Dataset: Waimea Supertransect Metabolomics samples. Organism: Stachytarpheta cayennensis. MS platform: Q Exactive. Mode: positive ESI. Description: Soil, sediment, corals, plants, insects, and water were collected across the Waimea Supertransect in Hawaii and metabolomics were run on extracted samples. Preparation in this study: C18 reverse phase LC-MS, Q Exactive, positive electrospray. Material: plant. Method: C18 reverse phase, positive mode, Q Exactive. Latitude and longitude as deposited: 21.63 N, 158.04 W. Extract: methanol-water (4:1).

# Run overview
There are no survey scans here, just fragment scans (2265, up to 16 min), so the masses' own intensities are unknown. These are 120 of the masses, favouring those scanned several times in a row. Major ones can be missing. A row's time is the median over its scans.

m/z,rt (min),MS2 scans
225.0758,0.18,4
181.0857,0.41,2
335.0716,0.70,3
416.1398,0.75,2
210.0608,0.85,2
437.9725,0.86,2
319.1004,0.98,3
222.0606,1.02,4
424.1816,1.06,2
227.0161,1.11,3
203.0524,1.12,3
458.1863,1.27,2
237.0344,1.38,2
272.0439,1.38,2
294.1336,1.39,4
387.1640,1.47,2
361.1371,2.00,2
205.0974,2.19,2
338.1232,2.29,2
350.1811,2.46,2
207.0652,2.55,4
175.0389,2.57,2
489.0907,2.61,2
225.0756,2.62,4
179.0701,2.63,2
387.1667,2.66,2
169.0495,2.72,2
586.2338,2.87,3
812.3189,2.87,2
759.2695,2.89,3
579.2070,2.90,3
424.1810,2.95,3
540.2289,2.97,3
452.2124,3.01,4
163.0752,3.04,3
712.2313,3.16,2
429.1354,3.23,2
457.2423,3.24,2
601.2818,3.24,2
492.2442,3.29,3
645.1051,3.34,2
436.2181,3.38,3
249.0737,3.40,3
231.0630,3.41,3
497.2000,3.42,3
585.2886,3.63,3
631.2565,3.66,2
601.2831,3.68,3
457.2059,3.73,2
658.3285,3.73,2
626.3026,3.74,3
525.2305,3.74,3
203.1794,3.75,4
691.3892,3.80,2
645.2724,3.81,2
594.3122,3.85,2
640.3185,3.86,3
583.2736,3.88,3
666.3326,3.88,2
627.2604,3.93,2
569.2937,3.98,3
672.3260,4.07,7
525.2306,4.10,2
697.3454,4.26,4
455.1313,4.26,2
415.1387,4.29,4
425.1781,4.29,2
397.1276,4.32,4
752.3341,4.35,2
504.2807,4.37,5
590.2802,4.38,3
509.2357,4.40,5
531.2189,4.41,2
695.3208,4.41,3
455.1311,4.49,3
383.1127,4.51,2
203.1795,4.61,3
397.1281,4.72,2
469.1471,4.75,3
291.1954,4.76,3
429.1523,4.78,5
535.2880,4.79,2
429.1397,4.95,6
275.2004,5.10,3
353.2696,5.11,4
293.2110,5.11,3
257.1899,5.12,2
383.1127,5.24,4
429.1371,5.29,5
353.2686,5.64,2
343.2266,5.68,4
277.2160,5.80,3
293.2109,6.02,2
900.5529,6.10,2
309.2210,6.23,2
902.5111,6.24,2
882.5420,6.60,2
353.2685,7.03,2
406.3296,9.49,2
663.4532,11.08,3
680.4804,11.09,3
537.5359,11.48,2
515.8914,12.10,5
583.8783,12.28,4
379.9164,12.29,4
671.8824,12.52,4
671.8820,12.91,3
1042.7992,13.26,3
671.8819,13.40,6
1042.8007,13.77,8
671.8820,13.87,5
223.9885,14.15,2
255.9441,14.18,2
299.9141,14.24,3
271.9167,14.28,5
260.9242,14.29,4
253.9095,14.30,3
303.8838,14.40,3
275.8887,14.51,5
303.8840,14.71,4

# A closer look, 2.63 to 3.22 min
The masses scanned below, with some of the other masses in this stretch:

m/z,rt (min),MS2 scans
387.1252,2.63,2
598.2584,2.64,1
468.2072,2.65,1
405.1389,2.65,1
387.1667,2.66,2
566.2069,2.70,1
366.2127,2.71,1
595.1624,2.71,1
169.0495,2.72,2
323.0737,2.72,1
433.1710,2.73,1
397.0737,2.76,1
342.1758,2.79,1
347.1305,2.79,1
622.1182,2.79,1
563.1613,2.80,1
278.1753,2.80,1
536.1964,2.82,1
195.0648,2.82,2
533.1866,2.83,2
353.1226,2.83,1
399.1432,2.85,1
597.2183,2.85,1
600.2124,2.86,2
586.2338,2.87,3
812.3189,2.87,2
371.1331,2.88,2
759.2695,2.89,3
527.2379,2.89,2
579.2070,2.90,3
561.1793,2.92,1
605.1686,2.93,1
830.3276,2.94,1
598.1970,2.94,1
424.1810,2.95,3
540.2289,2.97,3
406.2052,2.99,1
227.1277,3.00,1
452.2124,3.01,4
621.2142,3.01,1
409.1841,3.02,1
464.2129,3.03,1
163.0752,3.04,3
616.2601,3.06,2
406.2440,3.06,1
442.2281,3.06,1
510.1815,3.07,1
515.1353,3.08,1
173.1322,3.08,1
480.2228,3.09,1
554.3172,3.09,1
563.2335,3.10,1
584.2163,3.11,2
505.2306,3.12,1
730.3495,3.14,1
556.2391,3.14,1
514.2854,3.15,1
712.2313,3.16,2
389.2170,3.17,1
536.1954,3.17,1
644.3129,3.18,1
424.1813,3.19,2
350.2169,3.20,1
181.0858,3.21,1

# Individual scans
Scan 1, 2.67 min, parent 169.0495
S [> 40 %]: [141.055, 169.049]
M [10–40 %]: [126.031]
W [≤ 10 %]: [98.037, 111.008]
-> Tentatively 2,6-Dimethoxyquinone, COC1=CC(=O)C=C(OC)C1=O (C8H8O4, [M+H]+). Confidence 0.52.
Peaks:
- m/z 111.008 C5H3O3+ (loss of C3H6O)
- m/z 126.031 C6H6O3+•
- m/z 141.055 C7H9O3+ (loss of CO)
- m/z 169.049 C8H9O4+ precursor
Possible structures for C8H8O4 [M+H]+ (probability):
- 2,6-Dimethoxyquinone, COC1=CC(=O)C=C(OC)C1=O (52%)
- 3-methoxy-6-methylcyclohex-5-ene-1,2,4-trione, COC1C(=O)C=C(C)C(=O)C1=O (6%)
- none of these (42%)

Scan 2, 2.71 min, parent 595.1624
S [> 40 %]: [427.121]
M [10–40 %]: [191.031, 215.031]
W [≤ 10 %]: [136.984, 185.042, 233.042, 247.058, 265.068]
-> Likely formula C25H32O15 ([M+Na]+, ion C25H32NaO15+). Confidence 0.79.
Peaks:
- m/z 191.031 C8H8NaO4+
- m/z 215.031 C10H8NaO4+
- m/z 427.121 C17H24NaO11+

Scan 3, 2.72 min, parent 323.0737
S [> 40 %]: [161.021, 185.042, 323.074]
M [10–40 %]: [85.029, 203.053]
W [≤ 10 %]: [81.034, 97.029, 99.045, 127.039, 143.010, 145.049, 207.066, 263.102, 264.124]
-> [M+Na]+ of C13H16O8; a weak lead is Benzoic acid + 1O, O-Hex, O=C(O)c1ccccc1OC1OC(CO)C(O)C(O)C1O or something close to it. Confidence 0.53.
Peaks:
- m/z 85.029 C4H5O2+
- m/z 97.029 C5H5O2+
- m/z 127.039 C6H7O3+
- m/z 161.021 C7H6NaO3+
- m/z 185.042 C6H10NaO5+
- m/z 203.053 C6H12NaO6+
- m/z 323.074 C13H16NaO8+ precursor
Possible structures for C13H16O8 [M+Na]+ (probability):
- Benzoic acid + 1O, O-Hex, O=C(O)c1ccccc1OC1OC(CO)C(O)C(O)C1O (13%)
- glucosyl salicylate, O=C(OC1OC(CO)C(O)C(O)C1O)c1ccccc1O (6%)
- none of these (81%)

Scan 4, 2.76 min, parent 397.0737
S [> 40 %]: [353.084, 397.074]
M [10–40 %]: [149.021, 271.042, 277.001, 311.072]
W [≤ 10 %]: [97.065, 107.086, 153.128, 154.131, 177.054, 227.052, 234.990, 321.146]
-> Neutral losses: CO2 to 353.084. By mass alone: 153.128 C10H17O+, 107.086 C8H11+, 97.065 C6H9O+. No confident formula. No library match.

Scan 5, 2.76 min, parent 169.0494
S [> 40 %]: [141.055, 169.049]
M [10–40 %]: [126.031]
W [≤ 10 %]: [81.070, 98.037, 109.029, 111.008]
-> Tentatively 2,6-Dimethoxyquinone, COC1=CC(=O)C=C(OC)C1=O (C8H8O4, [M+H]+). Confidence 0.66.
Peaks:
- m/z 111.008 C5H3O3+ (loss of C3H6O)
- m/z 126.031 C6H6O3+•
- m/z 141.055 C7H9O3+ (loss of CO)
- m/z 169.049 C8H9O4+ precursor
Possible structures for C8H8O4 [M+H]+ (probability):
- 2,6-Dimethoxyquinone, COC1=CC(=O)C=C(OC)C1=O (66%)
- 2,5-Dimethoxy-1,4-benzoquinone, COC1=CC(=O)C(OC)=CC1=O (8%)
- 4,5-dimethoxycyclohexa-3,5-diene-1,2-dione, COC1=CC(=O)C(=O)C=C1OC (7%)
- 3,5-dimethoxycyclohexa-3,5-diene-1,2-dione, COC1=CC(=O)C(=O)C(OC)=C1 (3%)
- none of these (16%)

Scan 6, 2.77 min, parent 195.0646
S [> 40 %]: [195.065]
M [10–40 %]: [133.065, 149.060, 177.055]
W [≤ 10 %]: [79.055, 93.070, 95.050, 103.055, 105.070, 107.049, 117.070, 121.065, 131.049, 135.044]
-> The ion is C10H11O4+. Confidence 1.00.
Peaks:
- m/z 79.055 C6H7+
- m/z 93.070 C7H9+
- m/z 95.050 C6H7O+
- m/z 103.055 C8H7+ (loss of C2H4O4)
- m/z 105.070 C8H9+ (loss of C2H2O4)
- m/z 107.049 C7H7O+ (loss of C3H4O3)
- m/z 117.070 C9H9+ (loss of CH2O4)
- m/z 121.065 C8H9O+ (loss of C2H2O3)
- m/z 131.049 C9H7O+ (loss of CH2O2 + H2O)
- m/z 133.065 C9H9O+ (loss of CH2O3)
- m/z 135.044 C8H7O2+ (loss of C2H4O2)
- m/z 149.060 C9H9O2+ (loss of CH2O2)
- m/z 177.055 C10H9O3+ (loss of H2O)
- m/z 195.065 C10H11O4+ precursor

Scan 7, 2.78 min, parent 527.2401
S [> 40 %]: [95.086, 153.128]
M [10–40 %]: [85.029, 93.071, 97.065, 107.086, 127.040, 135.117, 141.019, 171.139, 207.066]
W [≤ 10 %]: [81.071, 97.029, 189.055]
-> By mass alone: 171.139 C10H19O2+, 153.128 C10H17O+, 141.019 C6H5O4+, 135.117 C10H15+, 127.040 C6H7O3+, 97.065 C6H9O+, 95.086 C7H11+. No confident formula. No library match. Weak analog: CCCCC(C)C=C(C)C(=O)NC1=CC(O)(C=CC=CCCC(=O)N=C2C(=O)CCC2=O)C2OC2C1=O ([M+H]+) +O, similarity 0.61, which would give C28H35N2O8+.

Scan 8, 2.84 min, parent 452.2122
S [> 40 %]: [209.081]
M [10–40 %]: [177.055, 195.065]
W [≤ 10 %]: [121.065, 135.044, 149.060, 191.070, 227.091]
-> [M+NH4]+ of C19H30O11; a weak lead is 7-O-Ethylmorroniside, CCOC1CC2C(C(=O)OC)=COC(OC3OC(CO)C(O)C(O)C3O)C2C(C)O1 or something close to it. Confidence 0.51.
Peaks:
- m/z 149.060 C9H9O2+
- m/z 177.055 C10H9O3+
- m/z 195.065 C10H11O4+
- m/z 209.081 C11H13O4+
Possible structures for C19H30O11 [M+NH4]+ (probability):
- 7-O-Ethylmorroniside, CCOC1CC2C(C(=O)OC)=COC(OC3OC(CO)C(O)C(O)C3O)C2C(C)O1 (36%)
- Secologanin dimethyl acetal, C=CC1C(OC2OC(CO)C(O)C(O)C2O)OC=C(C(=O)OC)C1CC(OC)OC (4%)
- CCOC1CC(C)(O)C2C(OC3OC(CO)C(O)C(O)C3O)OC=C(C(=O)OC)C12 (in silico) (4%)
- CCOC1(C)CC(O)C2C(C(=O)OC)=COC(OC3OC(CO)C(O)C(O)C3O)C21 (in silico) (3%)
- none of these (53%)

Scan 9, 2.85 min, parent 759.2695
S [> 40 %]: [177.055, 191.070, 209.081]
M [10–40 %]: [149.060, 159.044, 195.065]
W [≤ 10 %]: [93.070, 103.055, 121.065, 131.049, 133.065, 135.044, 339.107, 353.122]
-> Ranked ion formulas (unconfirmed): C34H47O19+ 0.89. The first would be C34H46O19 as [M+H]+. Under C34H47O19+: assigned product ions: 209.081 C11H13O4+, 195.065 C10H11O4+, 191.070 C11H11O3+, 177.055 C10H9O3+, 159.044 C10H7O2+, 149.060 C9H9O2+. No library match.

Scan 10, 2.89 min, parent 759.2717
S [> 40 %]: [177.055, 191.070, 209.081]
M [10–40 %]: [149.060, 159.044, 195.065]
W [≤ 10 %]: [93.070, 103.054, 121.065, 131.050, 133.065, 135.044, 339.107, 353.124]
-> Ranked ion formulas (unconfirmed): C34H47O19+ 0.70; C45H44O9P+ 0.08. The first would be C34H46O19 as [M+H]+. Under C34H47O19+: peaks explained: 209.081 C11H13O4+, 195.065 C10H11O4+, 191.070 C11H11O3+, 177.055 C10H9O3+, 159.044 C10H7O2+, 149.060 C9H9O2+. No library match.

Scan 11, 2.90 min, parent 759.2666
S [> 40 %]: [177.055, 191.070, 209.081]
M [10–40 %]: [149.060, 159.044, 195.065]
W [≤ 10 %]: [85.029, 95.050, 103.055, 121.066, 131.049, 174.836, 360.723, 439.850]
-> Ranked ion formulas (unconfirmed): C41H43O14+ 0.17. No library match.

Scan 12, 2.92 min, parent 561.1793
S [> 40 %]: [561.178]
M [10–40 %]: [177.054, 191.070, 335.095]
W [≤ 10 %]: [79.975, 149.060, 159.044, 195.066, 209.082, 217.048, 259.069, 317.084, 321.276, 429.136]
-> Likely formula C22H34O15 ([M+Na]+, ion C22H34NaO15+). This ion alone may not settle the call. Confidence 0.78.
Peaks:
- m/z 149.060 C9H9O2+
- m/z 159.044 C10H7O2+
- m/z 177.054 C10H9O3+
- m/z 191.070 C11H11O3+
- m/z 195.066 C10H11O4+
- m/z 209.082 C11H13O4+
- m/z 217.048 C10H10NaO4+
- m/z 317.084 C11H18NaO9+
- m/z 335.095 C11H20NaO10+
- m/z 561.178 C22H34NaO15+ precursor

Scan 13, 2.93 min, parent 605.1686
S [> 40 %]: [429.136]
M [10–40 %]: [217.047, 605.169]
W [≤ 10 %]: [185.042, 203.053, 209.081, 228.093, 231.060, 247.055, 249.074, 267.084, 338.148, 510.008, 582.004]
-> Likely formula C23H34O17 ([M+Na]+, ion C23H34NaO17+). Confidence 0.98.
Peaks:
- m/z 217.047 C10H10NaO4+
- m/z 249.074 C11H14NaO5+
- m/z 429.136 C17H26NaO11+
- m/z 605.169 C23H34NaO17+ precursor

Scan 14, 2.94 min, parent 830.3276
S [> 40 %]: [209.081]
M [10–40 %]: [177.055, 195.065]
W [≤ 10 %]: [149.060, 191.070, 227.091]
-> Likely formula C17H26O11 ([2M+NH4]+, ion C34H56NO22+). This ion alone may not settle the call. Confidence 0.86.
Peaks:
- m/z 149.060 C9H9O2+
- m/z 177.055 C10H9O3+
- m/z 195.065 C10H11O4+
- m/z 209.081 C11H13O4+

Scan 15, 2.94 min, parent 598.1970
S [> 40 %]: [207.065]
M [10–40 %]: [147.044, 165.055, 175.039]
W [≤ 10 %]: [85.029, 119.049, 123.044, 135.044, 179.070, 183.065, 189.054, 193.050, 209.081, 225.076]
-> Likely formula C23H32O17 ([M+NH4]+, ion C23H36NO17+). A better scan would help confirm this. Confidence 0.83.
Peaks:
- m/z 147.044 C9H7O2+
- m/z 165.055 C9H9O3+
- m/z 175.039 C10H7O3+
- m/z 179.070 C10H11O3+
- m/z 189.054 C11H9O3+
- m/z 193.050 C10H9O4+
- m/z 207.065 C11H11O4+

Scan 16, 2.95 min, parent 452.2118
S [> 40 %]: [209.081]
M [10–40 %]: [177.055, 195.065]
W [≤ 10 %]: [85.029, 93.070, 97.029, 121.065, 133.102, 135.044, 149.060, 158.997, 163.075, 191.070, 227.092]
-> [M+NH4]+ of C19H30O11; a weak lead is 7-O-Ethylmorroniside, CCOC1CC2C(C(=O)OC)=COC(OC3OC(CO)C(O)C(O)C3O)C2C(C)O1 or something close to it. Confidence 0.51.
Peaks:
- m/z 149.060 C9H9O2+
- m/z 163.075 C10H11O2+
- m/z 177.055 C10H9O3+
- m/z 195.065 C10H11O4+
- m/z 209.081 C11H13O4+
Possible structures for C19H30O11 [M+NH4]+ (probability):
- 7-O-Ethylmorroniside, CCOC1CC2C(C(=O)OC)=COC(OC3OC(CO)C(O)C(O)C3O)C2C(C)O1 (36%)
- Secologanin dimethyl acetal, C=CC1C(OC2OC(CO)C(O)C(O)C2O)OC=C(C(=O)OC)C1CC(OC)OC (4%)
- CCOC1CC(C)(O)C2C(OC3OC(CO)C(O)C(O)C3O)OC=C(C(=O)OC)C12 (in silico) (4%)
- CCOC1(C)CC(O)C2C(C(=O)OC)=COC(OC3OC(CO)C(O)C(O)C3O)C21 (in silico) (3%)
- none of these (53%)

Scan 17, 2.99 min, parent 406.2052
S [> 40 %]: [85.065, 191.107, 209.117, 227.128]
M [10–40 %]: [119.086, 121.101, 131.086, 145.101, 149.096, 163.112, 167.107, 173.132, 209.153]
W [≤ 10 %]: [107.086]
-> Likely 12:4+3O fatty acyl hexoside, O=C(O)CC1CCC(=O)C1CC=CCCOC1OC(CO)C(O)C(O)C1O or a close isomer (C18H28O9, [M+NH4]+). Confidence 0.72.
Peaks:
- m/z 85.065 C5H9O+
- m/z 107.086 C8H11+
- m/z 119.086 C9H11+
- m/z 121.101 C9H13+
- m/z 131.086 C10H11+
- m/z 145.101 C11H13+
- m/z 149.096 C10H13O+
- m/z 163.112 C11H15O+
- m/z 167.107 C10H15O2+
- m/z 173.132 C13H17+
- m/z 191.107 C12H15O2+
- m/z 209.117 C12H17O3+
- m/z 227.128 C12H19O4+
Possible structures for C18H28O9 [M+NH4]+ (probability):
- 12:4+3O fatty acyl hexoside, O=C(O)CC1CCC(=O)C1CC=CCCOC1OC(CO)C(O)C(O)C1O (34%)
- beta-Glucopyranosyl-11-hydroxyjasmonic acid, CC(C=CCC1C(=O)CCC1CC(=O)O)OC1OC(CO)C(O)C(O)C1O (9%)
- O=C(O)CC1CCC(=O)C1CC=CCCOC1C(CO)OC(O)C(O)C1O (6%)
- CC(C=CCC1C(=O)CCC1CC(=O)O)OC1(O)C(CO)OCC(O)C1O (3%)
- none of these (48%)

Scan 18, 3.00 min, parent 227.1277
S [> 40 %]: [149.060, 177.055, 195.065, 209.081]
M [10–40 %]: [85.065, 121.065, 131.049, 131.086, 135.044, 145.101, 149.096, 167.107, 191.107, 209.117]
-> Likely formula C12H18O4 ([M+H]+, ion C12H19O4+).

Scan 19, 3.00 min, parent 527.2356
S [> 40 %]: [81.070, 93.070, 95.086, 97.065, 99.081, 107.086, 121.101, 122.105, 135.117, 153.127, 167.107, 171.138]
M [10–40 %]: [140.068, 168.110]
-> By mass alone: 171.138 C10H19O2+, 153.127 C10H17O+, 135.117 C10H15+, 121.101 C9H13+, 107.086 C8H11+, 99.081 C6H11O+, 97.065 C6H9O+, 95.086 C7H11+, 93.070 C7H9+, 81.070 C6H9+. No confident formula. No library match.

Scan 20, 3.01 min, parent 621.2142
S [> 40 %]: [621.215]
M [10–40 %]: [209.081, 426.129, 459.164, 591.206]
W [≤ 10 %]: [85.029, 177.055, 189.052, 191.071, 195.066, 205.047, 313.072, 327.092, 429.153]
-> Ion formula probably C28H38NaO14+. A better scan would help confirm this. Confidence 0.73.
Peaks:
- m/z 85.029 C4H5O2+
- m/z 177.055 C10H9O3+
- m/z 189.052 C9H10NaO3+
- m/z 191.071 C11H11O3+
- m/z 195.066 C10H11O4+
- m/z 205.047 C9H10NaO4+
- m/z 209.081 C11H13O4+
- m/z 313.072 C17H13O6+
- m/z 327.092 C11H19O11+
- m/z 426.129 C21H23NaO8+•
- m/z 429.153 C21H26NaO8+
- m/z 459.164 C22H28NaO9+
- m/z 591.206 C27H36NaO13+ (loss of CH2O)
- m/z 621.215 C28H38NaO14+ precursor
Possible structures for C28H38O14 [M+Na]+ (probability):
- COc1cc(C=CCO)cc(OC)c1OC(CO)C(O)c1cc(OC)c(OC2OC(CO)C(O)C(O)C2O)c(OC)c1 (28%)
- none of these (72%)

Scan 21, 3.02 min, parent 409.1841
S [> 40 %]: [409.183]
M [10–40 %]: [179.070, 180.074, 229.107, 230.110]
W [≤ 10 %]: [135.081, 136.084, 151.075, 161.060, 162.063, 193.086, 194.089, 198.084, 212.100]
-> By mass alone: 135.081 C9H11O+. No confident formula. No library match.

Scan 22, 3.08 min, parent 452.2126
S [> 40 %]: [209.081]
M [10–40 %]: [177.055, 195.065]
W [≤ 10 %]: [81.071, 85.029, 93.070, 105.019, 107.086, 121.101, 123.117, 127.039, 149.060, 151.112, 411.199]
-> Likely formula C19H30O11 ([M+NH4]+, ion C19H34NO11+). Confidence 0.98.
Peaks:
- m/z 149.060 C9H9O2+
- m/z 177.055 C10H9O3+
- m/z 195.065 C10H11O4+
- m/z 209.081 C11H13O4+

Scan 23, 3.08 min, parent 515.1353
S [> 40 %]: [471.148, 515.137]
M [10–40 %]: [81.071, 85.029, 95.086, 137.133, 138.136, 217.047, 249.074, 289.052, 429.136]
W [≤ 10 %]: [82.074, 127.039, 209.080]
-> Likely formula C20H28O14 ([M+Na]+, ion C20H28NaO14+). Confidence 0.96.
Peaks:
- m/z 81.071 C6H9+
- m/z 85.029 C4H5O2+
- m/z 95.086 C7H11+
- m/z 127.039 C6H7O3+
- m/z 137.133 C10H17+
- m/z 209.080 C9H14NaO4+
- m/z 217.047 C10H10NaO4+
- m/z 249.074 C11H14NaO5+
- m/z 471.148 C19H28NaO12+ (loss of CO2)
- m/z 515.137 C20H28NaO14+ precursor
Possible structures for C20H28O14 [M+Na]+ (probability):
- COC(=O)C1=COC(OC2OC(COC(=O)CC(=O)O)C(O)C(O)C2O)C2C1C(O)CC2(C)O (in silico) (12%)
- none of these (88%)

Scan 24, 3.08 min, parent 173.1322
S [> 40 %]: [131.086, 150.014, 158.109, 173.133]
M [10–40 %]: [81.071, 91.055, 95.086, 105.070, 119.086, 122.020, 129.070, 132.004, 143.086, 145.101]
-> The ion is C13H17+. Confidence 1.00.
Peaks:
- m/z 81.071 C6H9+ (loss of C7H8)
- m/z 91.055 C7H7+ (loss of C6H10)
- m/z 95.086 C7H11+ (loss of C6H6)
- m/z 105.070 C8H9+ (loss of C5H8)
- m/z 119.086 C9H11+ (loss of C4H6)
- m/z 129.070 C10H9+ (loss of C3H8)
- m/z 131.086 C10H11+ (loss of C3H6)
- m/z 143.086 C11H11+ (loss of C2H6)
- m/z 145.101 C11H13+ (loss of C2H4)
- m/z 158.109 C12H14+•
- m/z 173.133 C13H17+ precursor

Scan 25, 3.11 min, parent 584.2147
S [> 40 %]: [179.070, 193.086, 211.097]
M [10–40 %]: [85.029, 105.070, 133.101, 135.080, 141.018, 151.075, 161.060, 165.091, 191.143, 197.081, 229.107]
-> By mass alone: 141.018 C6H5O4+, 135.080 C9H11O+, 133.101 C10H13+, 105.070 C8H9+, 85.029 C4H5O2+. No confident formula. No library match.

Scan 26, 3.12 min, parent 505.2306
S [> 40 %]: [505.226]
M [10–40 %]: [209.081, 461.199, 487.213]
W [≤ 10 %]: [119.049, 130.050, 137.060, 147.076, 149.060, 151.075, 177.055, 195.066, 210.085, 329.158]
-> By mass alone: 147.076 C5H11N2O3+, 130.050 C5H8NO3+. No confident formula. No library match.

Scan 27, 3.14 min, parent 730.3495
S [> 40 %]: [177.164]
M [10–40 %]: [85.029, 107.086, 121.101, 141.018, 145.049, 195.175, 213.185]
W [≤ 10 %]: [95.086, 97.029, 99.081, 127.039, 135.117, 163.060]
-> Likely formula C31H52O18 ([M+NH4]+, ion C31H56NO18+). Confidence 0.93.
Peaks:
- m/z 85.029 C4H5O2+
- m/z 95.086 C7H11+
- m/z 97.029 C5H5O2+
- m/z 99.081 C6H11O+
- m/z 107.086 C8H11+
- m/z 121.101 C9H13+
- m/z 127.039 C6H7O3+
- m/z 135.117 C10H15+
- m/z 141.018 C6H5O4+
- m/z 145.049 C6H9O4+
- m/z 177.164 C13H21+
- m/z 195.175 C13H23O+
- m/z 213.185 C13H25O2+

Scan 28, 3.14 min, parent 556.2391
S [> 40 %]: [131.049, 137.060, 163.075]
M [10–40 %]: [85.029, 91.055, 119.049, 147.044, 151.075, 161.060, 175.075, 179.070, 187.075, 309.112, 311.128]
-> [M+NH4]+ of C26H34O12; a weak lead is COc1cc(C(OC2OC(CO)C(O)C(O)C2O)C(CO)Oc2ccc(C=CCO)cc2OC)ccc1O or something close to it. Confidence 0.53.
Peaks:
- m/z 85.029 C4H5O2+
- m/z 91.055 C7H7+
- m/z 119.049 C8H7O+
- m/z 131.049 C9H7O+
- m/z 137.060 C8H9O2+
- m/z 147.044 C9H7O2+
- m/z 151.075 C9H11O2+
- m/z 161.060 C10H9O2+
- m/z 163.075 C10H11O2+
- m/z 175.075 C11H11O2+
- m/z 179.070 C10H11O3+
- m/z 187.075 C12H11O2+

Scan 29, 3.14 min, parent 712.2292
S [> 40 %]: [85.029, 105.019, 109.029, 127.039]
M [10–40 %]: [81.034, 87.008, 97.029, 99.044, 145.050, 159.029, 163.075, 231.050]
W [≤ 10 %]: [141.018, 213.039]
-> Likely formula C28H38O20 ([M+NH4]+, ion C28H42NO20+). Confidence 0.88.
Peaks:
- m/z 81.034 C5H5O+
- m/z 85.029 C4H5O2+
- m/z 87.008 C3H3O3+
- m/z 97.029 C5H5O2+
- m/z 99.044 C5H7O2+
- m/z 105.019 C3H5O4+
- m/z 109.029 C6H5O2+
- m/z 127.039 C6H7O3+
- m/z 141.018 C6H5O4+
- m/z 145.050 C6H9O4+
- m/z 159.029 C6H7O5+
- m/z 163.075 C10H11O2+
- m/z 213.039 C9H9O6+
- m/z 231.050 C9H11O7+

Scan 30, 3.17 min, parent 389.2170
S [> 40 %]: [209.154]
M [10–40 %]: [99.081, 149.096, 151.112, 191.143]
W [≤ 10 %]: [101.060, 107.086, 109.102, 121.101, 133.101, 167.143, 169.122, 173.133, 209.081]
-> Likely formula C19H32O8 ([M+H]+, ion C19H33O8+). Confidence 0.95. Class: Fatty Acyls.
Peaks:
- m/z 99.081 C6H11O+
- m/z 101.060 C5H9O2+
- m/z 107.086 C8H11+
- m/z 109.102 C8H13+
- m/z 121.101 C9H13+
- m/z 133.101 C10H13+
- m/z 149.096 C10H13O+
- m/z 151.112 C10H15O+
- m/z 167.143 C11H19O+
- m/z 169.122 C10H17O2+
- m/z 173.133 C13H17+
- m/z 191.143 C13H19O+
- m/z 209.081 C11H13O4+
- m/z 209.154 C13H21O2+

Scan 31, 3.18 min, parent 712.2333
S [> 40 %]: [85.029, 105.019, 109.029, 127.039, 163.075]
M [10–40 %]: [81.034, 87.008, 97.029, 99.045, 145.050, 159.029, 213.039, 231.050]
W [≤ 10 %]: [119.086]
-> By mass alone: 159.029 C6H7O5+, 145.050 C6H9O4+, 127.039 C6H7O3+, 119.086 C9H11+, 109.029 C6H5O2+, 105.019 C3H5O4+, 97.029 C5H5O2+, 87.008 C3H3O3+, 85.029 C4H5O2+, 81.034 C5H5O+. No confident formula. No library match.

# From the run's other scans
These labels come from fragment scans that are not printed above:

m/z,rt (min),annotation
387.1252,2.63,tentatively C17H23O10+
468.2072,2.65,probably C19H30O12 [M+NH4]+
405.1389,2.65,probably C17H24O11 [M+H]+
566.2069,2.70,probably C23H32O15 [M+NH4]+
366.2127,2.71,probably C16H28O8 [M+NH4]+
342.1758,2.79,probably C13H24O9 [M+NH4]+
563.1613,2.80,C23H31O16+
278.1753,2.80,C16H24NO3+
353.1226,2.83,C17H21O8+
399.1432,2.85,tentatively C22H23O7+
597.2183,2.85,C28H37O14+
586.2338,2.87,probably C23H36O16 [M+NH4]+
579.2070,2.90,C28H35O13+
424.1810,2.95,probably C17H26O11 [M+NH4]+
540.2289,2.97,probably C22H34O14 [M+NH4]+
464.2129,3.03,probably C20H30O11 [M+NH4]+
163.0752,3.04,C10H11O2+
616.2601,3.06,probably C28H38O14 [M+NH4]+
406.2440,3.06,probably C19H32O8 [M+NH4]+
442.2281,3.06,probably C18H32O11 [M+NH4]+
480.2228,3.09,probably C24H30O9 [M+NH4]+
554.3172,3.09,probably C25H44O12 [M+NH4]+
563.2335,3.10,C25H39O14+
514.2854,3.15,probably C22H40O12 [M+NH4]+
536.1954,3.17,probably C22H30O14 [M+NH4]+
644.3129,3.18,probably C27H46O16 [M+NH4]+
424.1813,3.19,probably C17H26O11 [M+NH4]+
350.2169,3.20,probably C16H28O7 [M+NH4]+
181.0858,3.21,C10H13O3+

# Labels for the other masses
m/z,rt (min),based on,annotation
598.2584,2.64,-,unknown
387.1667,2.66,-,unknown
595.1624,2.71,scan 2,probably C25H32O15 [M+Na]+
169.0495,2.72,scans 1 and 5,"tentatively 2,6-Dimethoxyquinone, C8H8O4 [M+H]+"
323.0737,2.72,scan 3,"tentatively Benzoic acid + 1O, O-Hex or an isomer, C13H16O8 [M+Na]+"
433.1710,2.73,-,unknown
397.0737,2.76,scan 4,unknown
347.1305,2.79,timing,probably [M+Na]+ of the molecule that gives 342.1758 (C13H24O9)
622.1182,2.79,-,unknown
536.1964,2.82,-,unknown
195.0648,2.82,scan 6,C10H11O4+
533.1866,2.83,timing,probably [M+H-2H2O]+ of the molecule that gives 586.2338 (C23H36O16)
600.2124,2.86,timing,probably [M+NH4]+ of the molecule that gives 605.1686 (C23H34O17)
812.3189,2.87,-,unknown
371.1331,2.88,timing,probably [M+H-2H2O]+ of the molecule that gives 424.1810 (C17H26O11)
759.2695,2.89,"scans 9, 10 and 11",unknown
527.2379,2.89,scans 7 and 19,unknown
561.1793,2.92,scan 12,probably C22H34O15 [M+Na]+
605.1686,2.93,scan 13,probably C23H34O17 [M+Na]+
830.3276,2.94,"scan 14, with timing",probably [2M+NH4]+ of the molecule that gives 424.1810 (C17H26O11)
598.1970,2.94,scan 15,probably C23H32O17 [M+NH4]+
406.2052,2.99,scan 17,"likely 12:4+3O fatty acyl hexoside or an isomer, C18H28O9 [M+NH4]+"
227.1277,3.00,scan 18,probably C12H18O4 [M+H]+
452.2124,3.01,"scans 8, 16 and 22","tentatively 7-O-Ethylmorroniside or an isomer, C19H30O11 [M+NH4]+"
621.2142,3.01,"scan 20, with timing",probably [M+Na]+ of the molecule that gives 616.2601 (C28H38O14)
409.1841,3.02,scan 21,unknown
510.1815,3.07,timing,probably [M+NH4]+ of the molecule that gives 515.1353 (C20H28O14)
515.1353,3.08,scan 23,probably C20H28O14 [M+Na]+
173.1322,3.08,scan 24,C13H17+
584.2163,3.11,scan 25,unknown
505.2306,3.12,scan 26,unknown
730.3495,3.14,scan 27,probably C31H52O18 [M+NH4]+
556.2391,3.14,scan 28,"tentatively COc1cc(C(OC2OC(CO)C(O)C(O)C2O)C(CO)Oc2ccc(C=CCO)cc2OC)ccc1O or an isomer, C26H34O12 [M+NH4]+"
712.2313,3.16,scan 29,probably C28H38O20 [M+NH4]+
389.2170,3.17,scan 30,probably C19H32O8 [M+H]+

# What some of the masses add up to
- At 2.79 min, 2 masses probably come from one molecule, C13H24O9: 342.1758 [M+NH4]+ and 347.1305 [M+Na]+.
- At 2.87 min, 2 masses probably come from one molecule, C23H36O16: 586.2338 [M+NH4]+ and 533.1866 [M+H-2H2O]+.
- At 2.93 min, 2 masses probably come from one molecule, C23H34O17: 605.1686 [M+Na]+ and 600.2124 [M+NH4]+.
- At 2.95 min, 3 masses probably come from one molecule, C17H26O11: 424.1810 [M+NH4]+, 371.1331 [M+H-2H2O]+ and 830.3276 [2M+NH4]+.
- At 3.06 min, 2 masses probably come from one molecule, C28H38O14: 616.2601 [M+NH4]+ and 621.2142 [M+Na]+.
- At 3.08 min, 2 masses probably come from one molecule, C20H28O14: 515.1353 [M+Na]+ and 510.1815 [M+NH4]+.